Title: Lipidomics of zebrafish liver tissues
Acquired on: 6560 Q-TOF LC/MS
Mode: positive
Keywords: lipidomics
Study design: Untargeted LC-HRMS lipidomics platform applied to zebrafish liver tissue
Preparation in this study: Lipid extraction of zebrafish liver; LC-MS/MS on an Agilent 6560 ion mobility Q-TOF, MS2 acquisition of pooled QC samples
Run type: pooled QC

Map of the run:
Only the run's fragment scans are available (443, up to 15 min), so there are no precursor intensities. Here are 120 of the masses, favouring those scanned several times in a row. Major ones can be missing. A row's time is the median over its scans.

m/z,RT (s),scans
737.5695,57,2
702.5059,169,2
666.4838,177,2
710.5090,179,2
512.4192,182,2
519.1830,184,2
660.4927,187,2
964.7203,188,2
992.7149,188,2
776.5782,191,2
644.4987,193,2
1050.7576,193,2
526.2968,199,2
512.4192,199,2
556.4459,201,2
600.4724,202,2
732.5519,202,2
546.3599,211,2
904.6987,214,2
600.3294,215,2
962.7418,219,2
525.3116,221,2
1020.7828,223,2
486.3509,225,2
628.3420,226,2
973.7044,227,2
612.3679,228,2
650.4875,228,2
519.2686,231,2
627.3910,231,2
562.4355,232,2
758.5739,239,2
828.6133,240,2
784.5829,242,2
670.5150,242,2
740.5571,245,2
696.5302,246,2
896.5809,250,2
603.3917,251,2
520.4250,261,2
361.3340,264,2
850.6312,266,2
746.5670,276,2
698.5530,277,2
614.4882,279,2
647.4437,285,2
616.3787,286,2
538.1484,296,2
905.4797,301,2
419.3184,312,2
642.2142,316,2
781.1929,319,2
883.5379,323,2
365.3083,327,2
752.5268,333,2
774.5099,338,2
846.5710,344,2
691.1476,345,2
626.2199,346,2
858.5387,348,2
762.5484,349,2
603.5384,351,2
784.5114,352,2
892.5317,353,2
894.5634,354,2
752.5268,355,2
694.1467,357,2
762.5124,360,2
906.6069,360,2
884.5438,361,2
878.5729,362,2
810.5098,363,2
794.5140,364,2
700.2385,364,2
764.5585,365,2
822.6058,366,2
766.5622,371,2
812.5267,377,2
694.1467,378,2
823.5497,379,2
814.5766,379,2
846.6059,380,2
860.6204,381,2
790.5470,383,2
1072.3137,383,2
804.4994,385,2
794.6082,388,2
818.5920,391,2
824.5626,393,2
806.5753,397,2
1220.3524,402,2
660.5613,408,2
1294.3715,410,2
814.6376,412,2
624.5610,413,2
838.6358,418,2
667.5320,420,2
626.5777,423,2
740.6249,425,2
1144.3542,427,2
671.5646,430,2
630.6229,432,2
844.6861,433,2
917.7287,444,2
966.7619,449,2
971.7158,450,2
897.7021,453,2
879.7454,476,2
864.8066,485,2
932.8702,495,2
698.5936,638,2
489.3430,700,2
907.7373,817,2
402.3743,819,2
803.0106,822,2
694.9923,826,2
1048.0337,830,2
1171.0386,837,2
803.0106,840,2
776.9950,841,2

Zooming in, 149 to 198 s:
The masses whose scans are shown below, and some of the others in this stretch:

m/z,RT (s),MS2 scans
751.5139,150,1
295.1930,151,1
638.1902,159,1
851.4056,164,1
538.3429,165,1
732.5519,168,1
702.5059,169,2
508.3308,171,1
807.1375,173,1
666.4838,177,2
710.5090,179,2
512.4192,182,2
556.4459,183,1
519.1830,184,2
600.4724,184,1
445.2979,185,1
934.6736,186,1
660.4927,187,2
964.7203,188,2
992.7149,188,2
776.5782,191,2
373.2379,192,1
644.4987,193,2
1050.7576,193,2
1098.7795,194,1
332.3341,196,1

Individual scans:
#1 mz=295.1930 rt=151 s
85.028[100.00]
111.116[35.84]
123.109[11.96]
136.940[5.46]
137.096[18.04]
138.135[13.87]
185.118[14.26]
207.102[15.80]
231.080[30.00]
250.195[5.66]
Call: Ion formula probably C17H27O4+.
Candidates for C17H26O4 [M+H]+, with the chance of each:
dicyclohexyl 2-methylidenebutanedioate, C=C(CC(=O)OC1CCCCC1)C(=O)OC1CCCCC1, p=0.14
other, p=0.86
Peak assignments:
85.028 C4H5O2+
111.116 C8H15+ loss of C9H12O4
137.096 C9H13O+ loss of C8H14O3
185.118 C10H17O3+ loss of C7H10O
207.102 C12H15O3+ loss of C5H12O

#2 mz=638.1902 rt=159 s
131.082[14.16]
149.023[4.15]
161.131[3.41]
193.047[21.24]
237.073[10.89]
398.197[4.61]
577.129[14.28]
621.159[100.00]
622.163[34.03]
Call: Losses from the precursor: NH3 to 621.159. Tentative formulas, best first: C30H33NNaO13+, score 0.13. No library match.

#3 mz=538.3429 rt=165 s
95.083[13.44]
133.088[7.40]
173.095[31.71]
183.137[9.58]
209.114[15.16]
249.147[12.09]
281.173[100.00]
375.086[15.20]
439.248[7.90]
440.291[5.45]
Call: C29H48NO8+; most likely C29H44O8 as [M+NH4]+. No structure assigned. Class: Benzene and substituted derivatives. This scan alone may not settle the call.
Candidates for C29H44O8 [M+NH4]+, with the chance of each:
COCC(C)OCC(O)COc1ccc(C(C)(C)c2ccc(OCC(O)COC(C)COC)cc2)cc1 (in silico), p=0.16
other, p=0.84
Peak assignments:
173.095 C12H13O+
183.137 C11H19O2+
249.147 C15H21O3+
281.173 C16H25O4+
439.248 C27H35O5+

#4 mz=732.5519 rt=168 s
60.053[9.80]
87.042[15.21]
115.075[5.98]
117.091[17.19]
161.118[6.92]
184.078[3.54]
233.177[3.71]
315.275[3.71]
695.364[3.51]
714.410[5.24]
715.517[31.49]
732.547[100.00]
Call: [M+NH4]+ of C36H74O13, probably PPG (12), CC(O)COC(C)COC(C)COC(C)COC(C)COC(C)COC(C)COC(C)COC(C)COC(C)COC(C)COC(C)CO. Class: Organooxygen compounds. This scan alone may not settle the call.
Candidates for C36H74O13 [M+NH4]+, with the chance of each:
PPG (12), CC(O)COC(C)COC(C)COC(C)COC(C)COC(C)COC(C)COC(C)COC(C)COC(C)COC(C)COC(C)CO, p=0.75
other, p=0.25
Peak assignments:
115.075 C6H11O2+
117.091 C6H13O2+
161.118 C8H17O3+ (piece *C(C)OCC(C)OCC(C)O)
233.177 C15H23NO+•
715.517 C36H75O13+ loss of NH3
732.547 C36H78NO13+ (precursor)

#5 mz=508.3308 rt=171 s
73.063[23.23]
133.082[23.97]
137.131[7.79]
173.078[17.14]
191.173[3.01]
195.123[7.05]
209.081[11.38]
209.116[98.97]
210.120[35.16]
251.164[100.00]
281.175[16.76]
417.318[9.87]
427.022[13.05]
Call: Ion formula probably C28H46NO7+.
Peak assignments:
137.131 C10H17+
195.123 C8H19O5+
209.081 C11H13O4+
209.116 C12H17O3+
251.164 C15H23O3+
281.175 C16H25O4+

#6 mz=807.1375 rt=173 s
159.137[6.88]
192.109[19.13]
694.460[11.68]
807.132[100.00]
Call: Ion formula probably C40H32KO16+. Another ion of the same compound would help confirm this.

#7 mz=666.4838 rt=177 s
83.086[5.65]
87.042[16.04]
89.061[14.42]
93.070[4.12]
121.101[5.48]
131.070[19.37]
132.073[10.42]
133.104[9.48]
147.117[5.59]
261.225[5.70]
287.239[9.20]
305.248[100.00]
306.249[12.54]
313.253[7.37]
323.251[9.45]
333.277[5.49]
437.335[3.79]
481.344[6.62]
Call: By mass alone: 147.117 C11H15+, 121.101 C9H13+, 83.086 C6H11+. No confident formula. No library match.

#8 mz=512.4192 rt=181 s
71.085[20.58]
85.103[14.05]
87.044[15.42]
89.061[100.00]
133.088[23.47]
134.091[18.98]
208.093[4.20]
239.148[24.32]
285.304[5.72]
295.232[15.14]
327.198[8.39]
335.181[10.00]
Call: The ion is C26H58NO8+. Class: Organooxygen compounds.
Peak assignments:
71.085 C5H11+
87.044 C4H7O2+
89.061 C4H9O2+
239.148 C10H23O6+

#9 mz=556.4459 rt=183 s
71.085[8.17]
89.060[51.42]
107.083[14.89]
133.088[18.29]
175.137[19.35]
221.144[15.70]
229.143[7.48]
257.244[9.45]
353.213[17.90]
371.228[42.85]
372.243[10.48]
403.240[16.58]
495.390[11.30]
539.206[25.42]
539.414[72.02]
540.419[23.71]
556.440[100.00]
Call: Ion formula probably C28H62NO9+. Class: Organooxygen compounds.
Peak assignments:
71.085 C5H11+
89.060 C4H9O2+
229.143 C12H21O4+
371.228 C16H35O9+ loss of C12H27N
495.390 C26H55O8+ loss of C2H7NO
539.414 C28H59O9+ loss of NH3
556.440 C28H62NO9+ (precursor)

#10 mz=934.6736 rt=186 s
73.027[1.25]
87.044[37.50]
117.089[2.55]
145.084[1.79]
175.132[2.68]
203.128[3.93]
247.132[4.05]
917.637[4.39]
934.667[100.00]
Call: Losses from the precursor: NH3 to 917.637. By mass alone: 87.044 C4H7O2+. No confident formula. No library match.

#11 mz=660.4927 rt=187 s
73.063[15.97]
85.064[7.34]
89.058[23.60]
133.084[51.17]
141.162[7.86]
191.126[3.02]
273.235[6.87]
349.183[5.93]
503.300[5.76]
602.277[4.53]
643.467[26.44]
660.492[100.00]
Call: Ion formula probably C32H70NO12+. This scan alone may not settle the call.

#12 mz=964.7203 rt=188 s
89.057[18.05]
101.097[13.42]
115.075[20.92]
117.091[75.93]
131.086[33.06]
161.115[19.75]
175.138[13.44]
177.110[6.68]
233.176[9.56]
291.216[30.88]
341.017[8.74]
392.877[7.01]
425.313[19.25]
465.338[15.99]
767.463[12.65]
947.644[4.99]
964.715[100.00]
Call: Ion formula probably C48H102NO17+. This scan alone may not settle the call.
Peak assignments:
101.097 C6H13O+
115.075 C6H11O2+
117.091 C6H13O2+
131.086 C10H11+
233.176 C12H25O4+
291.216 C15H31O5+
465.338 C31H45O3+
964.715 C48H102NO17+ (precursor)

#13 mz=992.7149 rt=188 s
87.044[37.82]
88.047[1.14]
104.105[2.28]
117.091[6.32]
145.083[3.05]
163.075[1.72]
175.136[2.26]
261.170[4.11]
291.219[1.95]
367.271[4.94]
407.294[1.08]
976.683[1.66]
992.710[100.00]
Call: By mass alone: 117.091 C6H13O2+, 87.044 C4H7O2+. No confident formula. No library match.

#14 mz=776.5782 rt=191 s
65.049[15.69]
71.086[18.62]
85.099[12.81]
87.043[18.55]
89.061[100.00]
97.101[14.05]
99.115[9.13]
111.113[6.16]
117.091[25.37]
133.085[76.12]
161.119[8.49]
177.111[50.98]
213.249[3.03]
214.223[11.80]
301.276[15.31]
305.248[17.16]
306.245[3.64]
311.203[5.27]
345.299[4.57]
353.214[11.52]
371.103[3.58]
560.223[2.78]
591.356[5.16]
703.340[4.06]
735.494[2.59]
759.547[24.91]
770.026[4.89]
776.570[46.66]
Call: C38H82NO14+; most likely C38H78O14 as [M+NH4]+. No structure assigned. Class: Organooxygen compounds.
Peak assignments:
71.086 C5H11+
87.043 C4H7O2+
97.101 C7H13+
117.091 C6H13O2+
133.085 C6H13O3+
177.111 C8H17O4+
301.276 C21H35N+•
305.248 C20H33O2+
345.299 C20H41O4+
591.356 C26H55O14+ loss of C12H27N
759.547 C38H79O14+ loss of NH3
776.570 C38H82NO14+ (precursor)

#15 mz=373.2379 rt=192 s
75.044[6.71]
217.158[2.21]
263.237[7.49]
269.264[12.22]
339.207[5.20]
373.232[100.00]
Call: Ion formula probably C18H38KO5+. Another ion of the same compound would help confirm this.

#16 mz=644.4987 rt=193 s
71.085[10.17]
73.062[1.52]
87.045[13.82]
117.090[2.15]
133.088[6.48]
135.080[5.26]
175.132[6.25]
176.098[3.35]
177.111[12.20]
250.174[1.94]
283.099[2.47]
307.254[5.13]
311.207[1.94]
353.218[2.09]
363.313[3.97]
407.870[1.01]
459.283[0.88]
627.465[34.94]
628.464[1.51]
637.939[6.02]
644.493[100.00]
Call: [M+NH4]+ of C32H66O11; a weak lead is CCCCCCCCCCCCOCCOCCOCCOCCOCCOCCOCCOCCOCCOCCO or something close to it.
Peak assignments:
71.085 C5H11+
87.045 C4H7O2+
135.080 C9H11O+
175.132 C9H19O3+
177.111 C8H17O4+
311.207 C14H31O7+
353.218 C16H33O8+
627.465 C32H67O11+ loss of NH3
628.464 C31H66NO11+ loss of CH4
644.493 C32H70NO11+ (precursor)

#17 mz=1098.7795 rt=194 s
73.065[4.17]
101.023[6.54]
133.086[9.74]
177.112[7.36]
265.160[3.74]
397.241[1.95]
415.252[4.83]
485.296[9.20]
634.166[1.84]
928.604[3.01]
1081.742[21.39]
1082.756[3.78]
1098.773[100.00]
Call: Losses from the precursor: NH3 to 1081.742. By mass alone: 133.086 C6H13O3+, 101.023 C4H5O3+, 73.065 C4H9O+. Often a marker: 133.086 (polyethylene glycol unit); isomers are possible. No confident formula. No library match.

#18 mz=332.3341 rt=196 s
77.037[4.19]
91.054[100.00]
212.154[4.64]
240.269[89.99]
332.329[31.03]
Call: [M]+ of C23H42N; a weak lead is Benzyl-dimethyl-tetradecylammonium, CCCCCCCCCCCCCC[N+](C)(C)Cc1ccccc1 or something close to it. Class: Benzene and substituted derivatives.
Peak assignments:
91.054 C7H7+
240.269 C16H34N+ loss of C7H8
332.329 C23H42N+ (precursor)

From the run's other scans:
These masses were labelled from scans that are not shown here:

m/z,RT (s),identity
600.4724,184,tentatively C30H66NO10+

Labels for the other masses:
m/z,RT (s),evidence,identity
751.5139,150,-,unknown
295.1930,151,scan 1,tentatively C17H27O4+
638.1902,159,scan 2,unknown
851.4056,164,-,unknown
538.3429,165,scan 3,probably C29H44O8 [M+NH4]+
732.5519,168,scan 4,"likely PPG (12), C36H74O13 [M+NH4]+, usually a lab contaminant"
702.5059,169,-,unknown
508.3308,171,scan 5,tentatively C28H46NO7+
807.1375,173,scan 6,tentatively C40H32KO16+
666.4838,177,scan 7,unknown
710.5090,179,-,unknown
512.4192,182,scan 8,C26H58NO8+
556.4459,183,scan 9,tentatively C28H62NO9+
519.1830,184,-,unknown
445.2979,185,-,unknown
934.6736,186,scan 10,unknown
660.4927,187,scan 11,tentatively C32H70NO12+
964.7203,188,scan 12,tentatively C48H102NO17+
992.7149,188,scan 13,unknown
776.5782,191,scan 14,probably C38H78O14 [M+NH4]+
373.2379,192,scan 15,tentatively C18H38KO5+
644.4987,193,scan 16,"tentatively CCCCCCCCCCCCOCCOCCOCCOCCOCCOCCOCCOCCOCCOCCO or an isomer, C32H66O11 [M+NH4]+, usually a lab contaminant"
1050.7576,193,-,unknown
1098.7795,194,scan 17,unknown
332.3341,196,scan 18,"tentatively Benzyl-dimethyl-tetradecylammonium or an isomer, C23H42N [M]+, usually a lab contaminant"